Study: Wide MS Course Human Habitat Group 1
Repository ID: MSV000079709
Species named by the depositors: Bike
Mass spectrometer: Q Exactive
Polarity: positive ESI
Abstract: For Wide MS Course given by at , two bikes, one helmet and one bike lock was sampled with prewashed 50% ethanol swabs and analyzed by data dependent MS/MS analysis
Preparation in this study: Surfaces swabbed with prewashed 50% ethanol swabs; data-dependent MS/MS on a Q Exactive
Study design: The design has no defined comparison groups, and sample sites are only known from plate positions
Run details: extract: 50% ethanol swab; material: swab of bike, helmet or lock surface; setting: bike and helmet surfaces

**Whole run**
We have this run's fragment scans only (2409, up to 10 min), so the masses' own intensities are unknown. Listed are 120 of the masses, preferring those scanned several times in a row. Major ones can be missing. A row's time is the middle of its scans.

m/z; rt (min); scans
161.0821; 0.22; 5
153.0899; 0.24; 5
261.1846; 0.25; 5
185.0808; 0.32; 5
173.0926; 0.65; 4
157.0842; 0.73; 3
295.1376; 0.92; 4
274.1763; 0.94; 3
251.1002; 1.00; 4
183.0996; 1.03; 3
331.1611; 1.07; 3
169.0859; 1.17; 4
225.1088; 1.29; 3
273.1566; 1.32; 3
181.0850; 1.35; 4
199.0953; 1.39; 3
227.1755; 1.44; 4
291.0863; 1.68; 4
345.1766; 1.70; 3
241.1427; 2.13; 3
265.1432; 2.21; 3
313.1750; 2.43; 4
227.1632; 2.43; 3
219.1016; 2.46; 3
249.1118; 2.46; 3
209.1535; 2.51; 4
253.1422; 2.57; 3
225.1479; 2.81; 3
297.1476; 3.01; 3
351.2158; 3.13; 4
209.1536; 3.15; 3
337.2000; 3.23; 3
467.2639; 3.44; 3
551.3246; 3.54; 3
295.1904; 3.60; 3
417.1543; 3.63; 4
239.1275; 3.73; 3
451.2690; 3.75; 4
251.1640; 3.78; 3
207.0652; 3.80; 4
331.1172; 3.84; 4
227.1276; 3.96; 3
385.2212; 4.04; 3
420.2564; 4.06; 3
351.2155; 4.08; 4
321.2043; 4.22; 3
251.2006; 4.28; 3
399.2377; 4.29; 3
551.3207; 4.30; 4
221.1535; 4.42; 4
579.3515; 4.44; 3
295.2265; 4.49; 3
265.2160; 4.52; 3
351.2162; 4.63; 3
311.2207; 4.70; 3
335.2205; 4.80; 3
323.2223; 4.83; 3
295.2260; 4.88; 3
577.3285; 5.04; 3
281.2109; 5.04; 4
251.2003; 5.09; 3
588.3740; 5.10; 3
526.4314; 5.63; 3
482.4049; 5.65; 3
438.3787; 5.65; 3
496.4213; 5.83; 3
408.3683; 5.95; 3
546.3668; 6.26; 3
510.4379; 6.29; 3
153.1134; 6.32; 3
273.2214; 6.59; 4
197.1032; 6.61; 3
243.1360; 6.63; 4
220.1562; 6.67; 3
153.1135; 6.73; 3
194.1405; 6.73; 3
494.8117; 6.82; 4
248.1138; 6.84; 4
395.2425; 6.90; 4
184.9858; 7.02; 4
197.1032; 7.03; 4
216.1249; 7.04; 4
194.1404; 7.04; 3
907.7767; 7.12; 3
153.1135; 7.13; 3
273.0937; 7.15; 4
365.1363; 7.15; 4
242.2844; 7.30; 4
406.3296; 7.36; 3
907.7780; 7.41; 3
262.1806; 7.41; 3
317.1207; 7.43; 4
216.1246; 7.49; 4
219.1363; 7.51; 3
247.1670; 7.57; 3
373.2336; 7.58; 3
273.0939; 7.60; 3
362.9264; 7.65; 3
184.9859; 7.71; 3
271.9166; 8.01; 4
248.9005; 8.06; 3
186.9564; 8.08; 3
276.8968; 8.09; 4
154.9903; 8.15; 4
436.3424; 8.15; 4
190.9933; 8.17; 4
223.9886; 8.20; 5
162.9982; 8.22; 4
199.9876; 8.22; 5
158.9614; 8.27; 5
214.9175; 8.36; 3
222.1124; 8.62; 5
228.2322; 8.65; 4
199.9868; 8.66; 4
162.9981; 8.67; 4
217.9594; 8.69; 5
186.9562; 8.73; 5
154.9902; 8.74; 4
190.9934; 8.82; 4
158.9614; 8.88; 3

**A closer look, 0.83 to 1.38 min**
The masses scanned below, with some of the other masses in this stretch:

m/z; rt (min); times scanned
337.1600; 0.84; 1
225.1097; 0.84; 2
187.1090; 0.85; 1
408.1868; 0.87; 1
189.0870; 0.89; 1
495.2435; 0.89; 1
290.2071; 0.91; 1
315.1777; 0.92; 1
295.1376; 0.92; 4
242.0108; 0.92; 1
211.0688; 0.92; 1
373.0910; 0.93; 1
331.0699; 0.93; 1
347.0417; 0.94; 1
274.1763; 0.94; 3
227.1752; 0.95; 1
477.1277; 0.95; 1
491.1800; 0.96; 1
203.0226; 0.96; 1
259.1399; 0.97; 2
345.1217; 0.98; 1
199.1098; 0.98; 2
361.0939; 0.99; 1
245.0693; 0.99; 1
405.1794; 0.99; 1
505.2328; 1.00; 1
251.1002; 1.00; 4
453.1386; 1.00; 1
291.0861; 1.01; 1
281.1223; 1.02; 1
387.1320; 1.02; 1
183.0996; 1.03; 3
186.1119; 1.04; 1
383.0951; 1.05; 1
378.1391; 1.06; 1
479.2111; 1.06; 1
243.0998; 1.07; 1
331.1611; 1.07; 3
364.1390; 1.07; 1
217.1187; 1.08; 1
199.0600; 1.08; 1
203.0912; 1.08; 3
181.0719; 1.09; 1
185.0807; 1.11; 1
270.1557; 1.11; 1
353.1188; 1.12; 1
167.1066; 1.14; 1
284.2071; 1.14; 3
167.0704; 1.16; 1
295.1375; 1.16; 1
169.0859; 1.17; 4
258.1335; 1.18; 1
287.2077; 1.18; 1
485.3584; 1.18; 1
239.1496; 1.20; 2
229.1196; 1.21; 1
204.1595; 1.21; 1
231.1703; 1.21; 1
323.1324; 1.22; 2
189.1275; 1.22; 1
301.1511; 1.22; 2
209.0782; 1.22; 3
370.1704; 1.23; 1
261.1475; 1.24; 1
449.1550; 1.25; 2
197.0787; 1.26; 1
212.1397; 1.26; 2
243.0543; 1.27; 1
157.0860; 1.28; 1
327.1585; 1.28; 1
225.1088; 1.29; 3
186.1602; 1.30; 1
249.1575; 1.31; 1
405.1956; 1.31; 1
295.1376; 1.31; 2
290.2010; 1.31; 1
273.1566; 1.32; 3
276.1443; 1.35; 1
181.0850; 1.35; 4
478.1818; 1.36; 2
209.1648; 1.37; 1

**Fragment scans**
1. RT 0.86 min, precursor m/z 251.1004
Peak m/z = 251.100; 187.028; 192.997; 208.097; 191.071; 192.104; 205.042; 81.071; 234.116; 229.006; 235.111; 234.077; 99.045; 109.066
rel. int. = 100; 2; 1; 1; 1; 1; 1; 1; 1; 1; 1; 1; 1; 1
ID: Ion formula probably C10H16N2NaO4+. This scan alone may not settle the call.

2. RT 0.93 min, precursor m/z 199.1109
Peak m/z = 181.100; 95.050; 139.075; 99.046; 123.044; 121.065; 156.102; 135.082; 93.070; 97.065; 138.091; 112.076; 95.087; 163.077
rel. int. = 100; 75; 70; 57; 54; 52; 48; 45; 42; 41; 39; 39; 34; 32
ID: Neutral losses: H2O to 181.100, C6H6 to 121.065. Low-mass fragments fit 121.065 C8H9O+, 97.065 C6H9O+, 95.050 C6H7O+, 93.070 C7H9+.

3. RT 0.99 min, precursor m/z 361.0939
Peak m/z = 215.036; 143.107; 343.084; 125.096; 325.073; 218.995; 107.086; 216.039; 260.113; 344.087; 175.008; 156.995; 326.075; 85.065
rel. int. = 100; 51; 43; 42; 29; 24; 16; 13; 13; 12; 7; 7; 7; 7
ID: Formula candidates: C14H18N4NaO4S+, score 0.10. Neutral losses: H2O to 343.084, 2 H2O to 325.073, C6H10O4 to 215.036. Low-mass fragments fit 143.107 C8H15O2+, 107.086 C8H11+, 85.065 C5H9O+.

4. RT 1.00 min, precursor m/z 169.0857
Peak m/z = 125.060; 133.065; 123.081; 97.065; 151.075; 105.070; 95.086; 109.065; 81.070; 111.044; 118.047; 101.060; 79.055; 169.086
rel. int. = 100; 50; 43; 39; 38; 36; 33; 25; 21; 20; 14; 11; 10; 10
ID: The ion is C9H13O3+. Possibly formed in the source.
Fragment ions:
169.086 precursor
151.075 C9H11O2+ (H2O lost)
133.065 C9H9O+ (2 H2O lost)
125.060 C7H9O2+ (C2H4O lost)
111.044 C6H7O2+ (C3H6O lost)
109.065 C7H9O+ (C2H4O2 lost)
105.070 C8H9+ (CH2O2 + H2O lost)
101.060 C5H9O2+ (C4H4O lost)
97.065 C6H9O+ (C3H4O2 lost)
95.086 C7H11+ (C2H2O3 lost)
81.070 C6H9+ (C3H4O3 lost)
79.055 C6H7+ (C3H6O3 lost)

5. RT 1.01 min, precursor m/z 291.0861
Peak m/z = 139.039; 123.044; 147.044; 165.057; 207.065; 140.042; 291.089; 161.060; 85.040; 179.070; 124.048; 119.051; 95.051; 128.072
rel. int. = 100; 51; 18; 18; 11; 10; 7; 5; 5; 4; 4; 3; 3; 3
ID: Putatively epicatechin (C15H14O6, [M+H]+): Oc1cc(O)c2c(c1)OC(c1ccc(O)c(O)c1)C(O)C2 The isomer 3`,4,4`,5,7-Pentahydroxyflavan (Oc1cc(O)c2c(c1)OC(c1ccc(O)c(O)c1)CC2O) fits about as well.
Fragment ions:
291.089 precursor
207.065 C11H11O4+ (C4H4O2 lost)
179.070 C10H11O3+
161.060 C10H9O2+
147.044 C9H7O2+
139.039 C7H7O3+
123.044 C7H7O2+

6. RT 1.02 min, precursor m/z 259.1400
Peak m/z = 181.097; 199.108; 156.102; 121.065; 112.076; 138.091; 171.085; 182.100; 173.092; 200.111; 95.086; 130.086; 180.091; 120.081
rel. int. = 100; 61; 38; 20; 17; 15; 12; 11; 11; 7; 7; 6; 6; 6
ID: Formula C10H18N4O4 ([M+H]+), rings plus double bonds: 4. No structure assigned.
Fragment ions:
199.108 C9H15N2O3+ (CH4N2O lost)
181.097 C9H13N2O2+ (CH6N2O2 lost)
173.092 C7H13N2O3+ (C3H6N2O lost)
156.102 C8H14NO2+
138.091 C8H12NO+
130.086 C6H12NO2+
121.065 C8H9O+
120.081 C8H10N+
112.076 C6H10NO+
95.086 C7H11+

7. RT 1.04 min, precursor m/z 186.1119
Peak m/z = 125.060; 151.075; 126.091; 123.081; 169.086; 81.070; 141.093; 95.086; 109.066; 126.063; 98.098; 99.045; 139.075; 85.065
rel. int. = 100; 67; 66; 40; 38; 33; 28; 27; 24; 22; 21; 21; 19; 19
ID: Ion formula probably C9H16NO3+.
Fragment ions:
169.086 C9H13O3+ (NH3 lost)
151.075 C9H11O2+ (H2O + NH3 lost)
139.075 C8H11O2+ (CH5NO lost)
125.060 C7H9O2+ (C2H7NO lost)
99.045 C5H7O2+ (C4H9NO lost)
95.086 C7H11+ (C2H5NO3 lost)
85.065 C5H9O+
81.070 C6H9+

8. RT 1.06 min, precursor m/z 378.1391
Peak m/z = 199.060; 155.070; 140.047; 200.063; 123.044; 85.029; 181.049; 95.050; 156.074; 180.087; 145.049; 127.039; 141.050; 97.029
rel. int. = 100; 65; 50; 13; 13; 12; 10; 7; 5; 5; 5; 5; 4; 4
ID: [M+NH4]+ of C15H20O10: Glucosyringic acid, COc1cc(C(=O)O)cc(OC)c1OC1OC(CO)C(O)C(O)C1O, or an isomer much like it.
Fragment ions:
199.060 C9H11O5+
181.049 C9H9O4+
180.087 C6H14NO5+
155.070 C8H11O3+
145.049 C6H9O4+
140.047 C7H8O3+•
127.039 C6H7O3+
123.044 C7H7O2+
97.029 C5H5O2+
95.050 C6H7O+
85.029 C4H5O2+
Chance of each structure for C15H20O10 [M+NH4]+:
Glucosyringic acid, COc1cc(C(=O)O)cc(OC)c1OC1OC(CO)C(O)C(O)C1O: 40%
Benzoic acid + 1O, 2MeO, O-Hex, COc1cc(C(=O)OC2OC(CO)C(O)C(O)C2O)cc(OC)c1O: 12%
other: 48%

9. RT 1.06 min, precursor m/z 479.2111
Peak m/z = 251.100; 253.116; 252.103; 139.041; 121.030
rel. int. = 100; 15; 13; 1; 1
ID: Ion formula probably C20H32N4NaO8+. Another ion of the same compound would help confirm this.
Fragment ions:
253.116 C10H18N2NaO4+
251.100 C10H16N2NaO4+

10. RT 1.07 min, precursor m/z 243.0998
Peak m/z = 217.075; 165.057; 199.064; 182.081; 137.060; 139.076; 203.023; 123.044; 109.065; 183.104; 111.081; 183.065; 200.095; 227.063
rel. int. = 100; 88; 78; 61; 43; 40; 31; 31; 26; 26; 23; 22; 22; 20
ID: Neutral losses: HNCO to 200.095. Low-mass fragments fit 123.044 C7H7O2+, 111.081 C7H11O+, 109.065 C7H9O+.

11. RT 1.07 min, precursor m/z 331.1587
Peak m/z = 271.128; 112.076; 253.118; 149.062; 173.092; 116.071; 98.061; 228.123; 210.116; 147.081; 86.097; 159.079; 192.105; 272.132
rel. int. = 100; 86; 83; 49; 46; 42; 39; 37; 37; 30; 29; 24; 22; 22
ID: Low-mass fragments fit 173.092 C7H13N2O3+, 116.071 C5H10NO2+, 112.076 C6H10NO+, 98.061 C5H8NO+, 86.097 C5H12N+. Often a marker: 86.097 (leucine or isoleucine immonium); isomers are possible.

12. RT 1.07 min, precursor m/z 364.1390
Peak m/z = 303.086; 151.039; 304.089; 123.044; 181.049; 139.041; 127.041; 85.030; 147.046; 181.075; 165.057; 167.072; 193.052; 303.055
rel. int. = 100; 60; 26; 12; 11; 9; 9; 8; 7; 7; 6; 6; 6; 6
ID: Ion formula probably C18H22NO7+.
Fragment ions:
303.086 C16H15O6+ (C2H7NO lost)
181.049 C9H9O4+
151.039 C8H7O3+
123.044 C7H7O2+

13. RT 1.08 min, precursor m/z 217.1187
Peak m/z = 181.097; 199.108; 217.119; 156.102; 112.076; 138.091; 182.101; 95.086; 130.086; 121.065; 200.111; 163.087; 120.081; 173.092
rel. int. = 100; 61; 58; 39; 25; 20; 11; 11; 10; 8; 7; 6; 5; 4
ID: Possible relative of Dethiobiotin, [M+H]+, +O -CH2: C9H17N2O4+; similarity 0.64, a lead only. Formula candidates: C9H17N2O4+, score 0.87. The first would be C9H16N2O4 as [M+H]+. Under C9H17N2O4+: assigned product ions: 199.108 C9H15N2O3+, 181.097 C9H13N2O2+, 173.092 C7H13N2O3+, 163.087 C9H11N2O+, 156.102 C8H14NO2+, 138.091 C8H12NO+, 130.086 C6H12NO2+, 121.065 C8H9O+, 120.081 C8H10N+, 112.076 C6H10NO+, 95.086 C7H11+. Neutral losses: H2O to 199.108, 2 H2O to 181.097.

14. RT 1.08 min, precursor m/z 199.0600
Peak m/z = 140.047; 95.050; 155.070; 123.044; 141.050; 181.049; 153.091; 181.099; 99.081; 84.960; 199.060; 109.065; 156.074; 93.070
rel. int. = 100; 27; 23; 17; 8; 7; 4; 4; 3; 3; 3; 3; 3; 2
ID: [M+H]+ of C9H10O5. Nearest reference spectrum Syringic acid, COc1cc(C(=O)O)cc(OC)c1O; the fit is partial, so an isomer is as likely.
Fragment ions:
199.060 precursor
181.049 C9H9O4+ (H2O lost)
155.070 C8H11O3+ (CO2 lost)
140.047 C7H8O3+•
123.044 C7H7O2+ (C2H4O3 lost)
95.050 C6H7O+

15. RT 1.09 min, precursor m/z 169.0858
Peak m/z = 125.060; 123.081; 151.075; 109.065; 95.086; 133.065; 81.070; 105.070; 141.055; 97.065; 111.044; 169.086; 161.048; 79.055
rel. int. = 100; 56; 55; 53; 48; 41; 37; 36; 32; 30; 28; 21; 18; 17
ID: The ion is C9H13O3+.
Fragment ions:
169.086 precursor
151.075 C9H11O2+ (H2O lost)
141.055 C7H9O3+ (C2H4 lost)
133.065 C9H9O+ (2 H2O lost)
125.060 C7H9O2+ (C2H4O lost)
111.044 C6H7O2+ (C3H6O lost)
109.065 C7H9O+ (C2H4O2 lost)
105.070 C8H9+ (CH2O2 + H2O lost)
97.065 C6H9O+ (C3H4O2 lost)
95.086 C7H11+ (C2H2O3 lost)
81.070 C6H9+ (C3H4O3 lost)
79.055 C6H7+ (C3H6O3 lost)

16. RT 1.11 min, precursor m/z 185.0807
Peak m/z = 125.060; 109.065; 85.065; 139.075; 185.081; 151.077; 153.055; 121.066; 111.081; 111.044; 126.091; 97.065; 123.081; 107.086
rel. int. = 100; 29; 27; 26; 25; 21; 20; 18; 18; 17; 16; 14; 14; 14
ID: Ion C9H13O4+, likely [M+H]+ of C9H12O4; structure open.
Fragment ions:
185.081 precursor
153.055 C8H9O3+ (CH4O lost)
139.075 C8H11O2+ (CH2O2 lost)
125.060 C7H9O2+ (C2H4O2 lost)
111.081 C7H11O+ (C2H2O3 lost)
111.044 C6H7O2+ (C3H6O2 lost)
109.065 C7H9O+ (C2H4O3 lost)
107.086 C8H11+ (CH2O4 lost)
97.065 C6H9O+ (C3H4O3 lost)
85.065 C5H9O+

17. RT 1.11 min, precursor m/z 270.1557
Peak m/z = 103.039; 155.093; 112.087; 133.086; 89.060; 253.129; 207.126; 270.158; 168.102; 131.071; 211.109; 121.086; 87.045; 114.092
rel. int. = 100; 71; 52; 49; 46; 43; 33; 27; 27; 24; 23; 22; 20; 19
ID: Ion formula probably C11H20N5O3+.
Fragment ions:
270.158 precursor
253.129 C11H17N4O3+ (NH3 lost)
211.109 C10H15N2O3+ (CH5N3 lost)
168.102 C9H14NO2+
155.093 C6H11N4O+
131.071 C6H11O3+
114.092 C6H12NO+
112.087 C5H10N3+
103.039 C4H7O3+
87.045 C4H7O2+

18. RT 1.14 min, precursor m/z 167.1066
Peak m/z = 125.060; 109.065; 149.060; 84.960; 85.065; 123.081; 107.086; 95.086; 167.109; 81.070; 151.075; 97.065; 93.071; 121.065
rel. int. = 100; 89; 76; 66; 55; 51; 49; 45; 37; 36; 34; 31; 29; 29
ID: Ion C10H15O2+, likely [M+H]+ of C10H14O2; structure open.
Fragment ions:
151.075 C9H11O2+ (CH4 lost)
125.060 C7H9O2+ (C3H6 lost)
121.065 C8H9O+ (C2H6O lost)
109.065 C7H9O+ (C3H6O lost)
107.086 C8H11+ (C2H4O2 lost)
97.065 C6H9O+ (C4H6O lost)
95.086 C7H11+ (C3H4O2 lost)
85.065 C5H9O+ (C5H6O lost)
81.070 C6H9+ (C4H6O2 lost)

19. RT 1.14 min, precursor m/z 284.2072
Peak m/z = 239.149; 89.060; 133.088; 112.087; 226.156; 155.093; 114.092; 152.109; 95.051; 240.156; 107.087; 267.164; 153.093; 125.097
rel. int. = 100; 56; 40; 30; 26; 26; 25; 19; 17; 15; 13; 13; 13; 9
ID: The ion is C12H30NO6+. This scan alone may not settle the call.

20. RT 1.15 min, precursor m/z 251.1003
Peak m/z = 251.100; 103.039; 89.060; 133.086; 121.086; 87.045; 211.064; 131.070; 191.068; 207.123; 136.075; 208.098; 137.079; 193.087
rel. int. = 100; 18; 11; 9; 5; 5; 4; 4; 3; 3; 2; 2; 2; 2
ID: Ion formula probably C10H16N2NaO4+.
Fragment ions:
251.100 precursor
191.068 C9H12NaO3+ (CH4N2O lost)
136.075 C8H10NO+
133.086 C6H13O3+
131.070 C6H11O3+
103.039 C4H7O3+
89.060 C4H9O2+
Chance of each structure for C10H16N2O4 [M+Na]+:
3-(3,6-dioxo-5-propan-2-ylpiperazin-2-yl)propanoic acid, CC(C)C1NC(=O)C(CCC(=O)O)NC1=O: 15%
other: 85%

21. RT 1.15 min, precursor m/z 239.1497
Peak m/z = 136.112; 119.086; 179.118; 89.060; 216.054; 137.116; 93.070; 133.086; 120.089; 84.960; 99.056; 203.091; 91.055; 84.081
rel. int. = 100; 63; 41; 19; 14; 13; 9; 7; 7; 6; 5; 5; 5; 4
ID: The ion is C10H23O6+. This scan alone may not settle the call. Some main peaks are unassigned, so the spectrum may be mixed.

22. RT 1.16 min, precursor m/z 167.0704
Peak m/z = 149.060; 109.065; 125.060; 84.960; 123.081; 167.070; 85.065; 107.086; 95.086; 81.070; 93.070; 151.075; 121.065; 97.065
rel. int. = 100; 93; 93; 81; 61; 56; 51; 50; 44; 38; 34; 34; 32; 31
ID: Comes out with scan 16, and the two masses fit one molecule, C9H12O4, as [M+H]+ there and [M+H-H2O]+ here. So this ion is probably C9H11O3+.
Fragment ions:
167.070 precursor
149.060 C9H9O2+ (H2O lost)
125.060 C7H9O2+ (C2H2O lost)
121.065 C8H9O+ (CH2O2 lost)
109.065 C7H9O+ (C2H2O2 lost)
97.065 C6H9O+ (C3H2O2 lost)
95.086 C7H11+ (C2O3 lost)
93.070 C7H9+ (C2H2O3 lost)
85.065 C5H9O+ (C4H2O2 lost)
81.070 C6H9+ (C3H2O3 lost)

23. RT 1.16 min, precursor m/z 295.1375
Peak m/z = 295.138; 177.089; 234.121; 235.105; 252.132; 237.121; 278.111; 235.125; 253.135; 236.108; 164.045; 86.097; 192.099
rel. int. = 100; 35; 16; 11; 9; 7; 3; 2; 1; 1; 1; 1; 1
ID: Formula candidates: C11H20N4NaO4+, score 0.18. Neutral losses: HNCO to 252.132.

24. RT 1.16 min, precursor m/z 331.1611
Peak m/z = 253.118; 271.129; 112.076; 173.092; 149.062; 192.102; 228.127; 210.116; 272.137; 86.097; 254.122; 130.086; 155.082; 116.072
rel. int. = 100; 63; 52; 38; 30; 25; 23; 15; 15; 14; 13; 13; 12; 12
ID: Formula candidates: C13H23N4O6+, score 0.15. Low-mass fragments fit 173.092 C7H13N2O3+, 155.082 C7H11N2O2+, 130.086 C6H12NO2+, 112.076 C6H10NO+, 86.097 C5H12N+.

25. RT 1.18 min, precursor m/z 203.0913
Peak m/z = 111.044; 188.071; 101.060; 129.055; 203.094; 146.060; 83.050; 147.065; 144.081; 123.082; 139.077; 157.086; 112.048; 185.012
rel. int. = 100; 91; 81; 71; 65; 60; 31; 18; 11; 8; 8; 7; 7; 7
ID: Low-mass fragments fit 157.086 C8H13O3+, 129.055 C6H9O3+, 111.044 C6H7O2+, 101.060 C5H9O2+, 83.050 C5H7O+.

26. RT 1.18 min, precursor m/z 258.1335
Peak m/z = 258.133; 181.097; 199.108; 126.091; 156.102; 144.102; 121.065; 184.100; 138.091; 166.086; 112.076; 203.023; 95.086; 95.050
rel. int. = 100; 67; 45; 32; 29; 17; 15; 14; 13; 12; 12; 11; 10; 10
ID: Neutral losses: C5H8O4 to 126.091, C6H10O4 to 112.076. Low-mass fragments fit 156.102 C8H14NO2+, 144.102 C7H14NO2+, 138.091 C8H12NO+, 126.091 C7H12NO+, 121.065 C8H9O+, 112.076 C6H10NO+, 95.086 C7H11+, 95.050 C6H7O+.

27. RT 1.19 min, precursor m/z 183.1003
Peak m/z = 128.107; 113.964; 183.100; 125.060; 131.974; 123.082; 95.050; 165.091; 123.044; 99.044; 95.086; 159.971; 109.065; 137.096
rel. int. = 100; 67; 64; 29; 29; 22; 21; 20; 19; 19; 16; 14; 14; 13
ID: Neutral losses: H2O to 165.091, CH2O2 to 137.096. Low-mass fragments fit 137.096 C9H13O+, 125.060 C7H9O2+, 123.044 C7H7O2+, 109.065 C7H9O+, 99.044 C5H7O2+, 95.086 C7H11+, 95.050 C6H7O+.

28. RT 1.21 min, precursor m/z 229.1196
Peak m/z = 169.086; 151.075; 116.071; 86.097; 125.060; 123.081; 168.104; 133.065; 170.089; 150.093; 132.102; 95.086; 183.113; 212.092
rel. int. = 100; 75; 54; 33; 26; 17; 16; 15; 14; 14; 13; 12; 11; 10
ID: Low-mass fragments fit 132.102 C6H14NO2+, 125.060 C7H9O2+, 116.071 C5H10NO2+, 95.086 C7H11+, 86.097 C5H12N+. Often a marker: 86.097 (leucine or isoleucine immonium); isomers are possible.

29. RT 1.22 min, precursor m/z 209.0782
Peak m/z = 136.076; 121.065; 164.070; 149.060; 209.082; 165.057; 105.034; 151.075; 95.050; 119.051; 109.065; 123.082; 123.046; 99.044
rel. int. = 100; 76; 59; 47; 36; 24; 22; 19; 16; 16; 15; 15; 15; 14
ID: Ion formula probably C9H14NaO4+. Another ion of the same compound would help confirm this. Some main peaks are unassigned, so the spectrum may be mixed.

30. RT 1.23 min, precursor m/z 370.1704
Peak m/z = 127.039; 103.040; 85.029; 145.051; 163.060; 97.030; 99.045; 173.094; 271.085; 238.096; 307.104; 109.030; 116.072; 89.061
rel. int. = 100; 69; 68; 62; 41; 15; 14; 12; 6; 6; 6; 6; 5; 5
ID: Low-mass fragments fit 163.060 C6H11O5+, 145.051 C7H5N4+, 127.039 C6H7O3+, 85.029 C4H5O2+. Often a marker: 163.060 (hexose oxonium); isomers are possible.

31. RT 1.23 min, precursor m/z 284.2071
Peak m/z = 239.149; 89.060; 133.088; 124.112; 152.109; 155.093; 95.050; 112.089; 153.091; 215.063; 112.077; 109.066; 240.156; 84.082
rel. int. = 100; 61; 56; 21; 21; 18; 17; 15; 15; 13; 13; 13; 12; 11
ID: The ion is C12H30NO6+. Class: Organooxygen compounds. This scan alone may not settle the call.
Fragment ions:
239.149 C10H23O6+ (C2H7N lost)
153.091 C9H13O2+
95.050 C6H7O+
89.060 C4H9O2+

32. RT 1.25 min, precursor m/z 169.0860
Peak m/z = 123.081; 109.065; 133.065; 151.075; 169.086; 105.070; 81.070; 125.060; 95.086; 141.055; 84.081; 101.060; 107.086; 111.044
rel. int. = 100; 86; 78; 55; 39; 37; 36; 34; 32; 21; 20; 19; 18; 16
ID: Level 4: C9H13O3+.
Fragment ions:
169.086 precursor
151.075 C9H11O2+ (H2O lost)
141.055 C7H9O3+ (C2H4 lost)
133.065 C9H9O+ (2 H2O lost)
125.060 C7H9O2+ (C2H4O lost)
111.044 C6H7O2+ (C3H6O lost)
109.065 C7H9O+ (C2H4O2 lost)
107.086 C8H11+ (CH2O3 lost)
105.070 C8H9+ (CH2O2 + H2O lost)
101.060 C5H9O2+ (C4H4O lost)
95.086 C7H11+ (C2H2O3 lost)
81.070 C6H9+ (C3H4O3 lost)

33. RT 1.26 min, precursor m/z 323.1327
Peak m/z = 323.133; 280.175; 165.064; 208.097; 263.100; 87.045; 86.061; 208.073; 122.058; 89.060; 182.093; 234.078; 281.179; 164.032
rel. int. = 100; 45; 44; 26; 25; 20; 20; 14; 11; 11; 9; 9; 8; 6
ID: Low-mass fragments fit 89.060 C4H9O2+, 87.045 C4H7O2+, 86.061 C4H8NO+. Often a marker: 89.060 (polyethylene glycol unit); isomers are possible.

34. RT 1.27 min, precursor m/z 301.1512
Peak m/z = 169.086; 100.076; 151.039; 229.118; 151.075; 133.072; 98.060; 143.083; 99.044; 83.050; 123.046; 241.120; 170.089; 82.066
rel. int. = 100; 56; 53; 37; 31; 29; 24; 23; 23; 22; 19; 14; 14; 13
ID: Low-mass fragments fit 100.076 C5H10NO+, 99.044 C5H7O2+, 98.060 C5H8NO+, 83.050 C5H7O+, 82.066 C5H8N+.

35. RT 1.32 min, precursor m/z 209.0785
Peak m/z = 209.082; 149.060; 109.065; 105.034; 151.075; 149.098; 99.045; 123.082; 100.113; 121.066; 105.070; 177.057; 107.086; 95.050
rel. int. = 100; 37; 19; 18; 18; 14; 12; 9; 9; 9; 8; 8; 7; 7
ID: Low-mass fragments fit 109.065 C7H9O+, 107.086 C8H11+, 99.045 C5H7O2+, 95.050 C6H7O+.

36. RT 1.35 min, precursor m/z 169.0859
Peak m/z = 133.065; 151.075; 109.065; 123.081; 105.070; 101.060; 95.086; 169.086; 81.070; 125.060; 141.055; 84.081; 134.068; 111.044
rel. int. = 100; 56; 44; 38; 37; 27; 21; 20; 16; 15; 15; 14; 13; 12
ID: The ion is best explained as C9H13O3+.
Fragment ions:
169.086 precursor
151.075 C9H11O2+ (H2O lost)
141.055 C7H9O3+ (C2H4 lost)
133.065 C9H9O+ (2 H2O lost)
125.060 C7H9O2+ (C2H4O lost)
111.044 C6H7O2+ (C3H6O lost)
109.065 C7H9O+ (C2H4O2 lost)
105.070 C8H9+ (CH2O2 + H2O lost)
101.060 C5H9O2+ (C4H4O lost)
95.086 C7H11+ (C2H2O3 lost)
81.070 C6H9+ (C3H4O3 lost)

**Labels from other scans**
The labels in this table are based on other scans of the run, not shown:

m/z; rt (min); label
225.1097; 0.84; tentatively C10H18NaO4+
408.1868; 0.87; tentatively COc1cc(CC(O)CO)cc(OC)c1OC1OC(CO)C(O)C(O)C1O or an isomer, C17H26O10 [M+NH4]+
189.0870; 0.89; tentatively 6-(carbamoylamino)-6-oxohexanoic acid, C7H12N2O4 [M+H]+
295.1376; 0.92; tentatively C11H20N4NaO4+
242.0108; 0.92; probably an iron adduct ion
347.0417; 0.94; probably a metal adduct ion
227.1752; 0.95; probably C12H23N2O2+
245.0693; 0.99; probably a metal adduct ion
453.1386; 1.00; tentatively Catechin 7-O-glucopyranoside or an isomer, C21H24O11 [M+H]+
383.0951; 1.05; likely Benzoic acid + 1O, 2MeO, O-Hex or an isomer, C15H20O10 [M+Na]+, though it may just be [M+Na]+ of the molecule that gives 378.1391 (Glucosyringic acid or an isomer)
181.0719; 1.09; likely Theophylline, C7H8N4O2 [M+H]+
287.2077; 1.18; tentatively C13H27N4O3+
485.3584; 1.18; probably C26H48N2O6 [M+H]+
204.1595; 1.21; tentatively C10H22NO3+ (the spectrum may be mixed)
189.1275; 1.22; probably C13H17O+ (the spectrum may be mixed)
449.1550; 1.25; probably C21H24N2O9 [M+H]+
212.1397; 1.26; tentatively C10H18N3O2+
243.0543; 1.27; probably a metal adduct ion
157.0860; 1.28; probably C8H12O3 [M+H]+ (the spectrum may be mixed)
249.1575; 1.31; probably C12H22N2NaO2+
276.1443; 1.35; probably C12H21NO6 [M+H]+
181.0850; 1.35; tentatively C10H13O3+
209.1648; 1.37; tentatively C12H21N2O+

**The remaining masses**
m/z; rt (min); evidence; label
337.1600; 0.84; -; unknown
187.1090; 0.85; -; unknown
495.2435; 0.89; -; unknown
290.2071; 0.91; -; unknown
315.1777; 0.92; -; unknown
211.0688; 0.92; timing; probably [M+Na]+ of the molecule that gives 189.0870 (tentatively 6-(carbamoylamino)-6-oxohexanoic acid)
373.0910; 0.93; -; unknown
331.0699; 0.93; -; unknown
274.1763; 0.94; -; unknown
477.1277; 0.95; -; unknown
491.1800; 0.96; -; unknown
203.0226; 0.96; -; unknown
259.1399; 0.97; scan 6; probably C10H18N4O4 [M+H]+
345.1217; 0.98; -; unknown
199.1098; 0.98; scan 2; unknown
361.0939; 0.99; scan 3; unknown
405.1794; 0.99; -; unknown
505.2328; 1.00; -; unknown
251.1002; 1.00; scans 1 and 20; tentatively C10H16N2NaO4+
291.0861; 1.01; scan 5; putatively epicatechin or an isomer, C15H14O6 [M+H]+
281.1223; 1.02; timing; probably [M+Na]+ of the molecule that gives 259.1399 (C10H18N4O4)
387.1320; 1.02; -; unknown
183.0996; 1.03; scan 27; unknown
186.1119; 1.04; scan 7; tentatively C9H16NO3+
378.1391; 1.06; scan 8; Glucosyringic acid or an isomer, C15H20O10 [M+NH4]+
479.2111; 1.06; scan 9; tentatively C20H32N4NaO8+
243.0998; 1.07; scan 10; unknown
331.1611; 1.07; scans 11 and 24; unknown
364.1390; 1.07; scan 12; tentatively C18H22NO7+
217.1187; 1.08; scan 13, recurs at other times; unknown (perhaps background, or a peak's tail)
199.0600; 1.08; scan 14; tentatively Syringic acid or an isomer, C9H10O5 [M+H]+
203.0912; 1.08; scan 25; unknown
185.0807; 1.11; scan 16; probably C9H12O4 [M+H]+
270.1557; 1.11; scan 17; tentatively C11H20N5O3+
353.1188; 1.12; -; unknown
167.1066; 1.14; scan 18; probably C10H14O2 [M+H]+
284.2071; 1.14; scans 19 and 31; probably C12H30NO6+
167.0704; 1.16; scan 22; C9H11O3+
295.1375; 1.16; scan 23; unknown
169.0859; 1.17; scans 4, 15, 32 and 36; C9H13O3+
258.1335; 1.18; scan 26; unknown
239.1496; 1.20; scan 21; probably C10H23O6+ (the spectrum may be mixed)
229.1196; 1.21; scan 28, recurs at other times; unknown (perhaps background, or a peak's tail)
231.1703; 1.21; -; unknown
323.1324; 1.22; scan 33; unknown
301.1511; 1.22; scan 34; unknown
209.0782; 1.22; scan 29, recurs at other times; tentatively C9H14NaO4+ (the spectrum may be mixed) (perhaps background, or a peak's tail)
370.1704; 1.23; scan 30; unknown
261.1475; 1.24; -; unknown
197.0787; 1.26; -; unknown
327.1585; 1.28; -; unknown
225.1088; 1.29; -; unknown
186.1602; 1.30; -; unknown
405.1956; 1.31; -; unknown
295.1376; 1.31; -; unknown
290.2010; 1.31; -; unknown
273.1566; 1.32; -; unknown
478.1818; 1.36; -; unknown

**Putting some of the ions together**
- At 0.89 min, 2 masses probably come from one molecule, tentatively 6-(carbamoylamino)-6-oxohexanoic acid (C7H12N2O4): 189.0870 [M+H]+ and 211.0688 [M+Na]+.
- At 0.97 min, 2 masses probably come from one molecule, C10H18N4O4: 259.1399 [M+H]+ and 281.1223 [M+Na]+.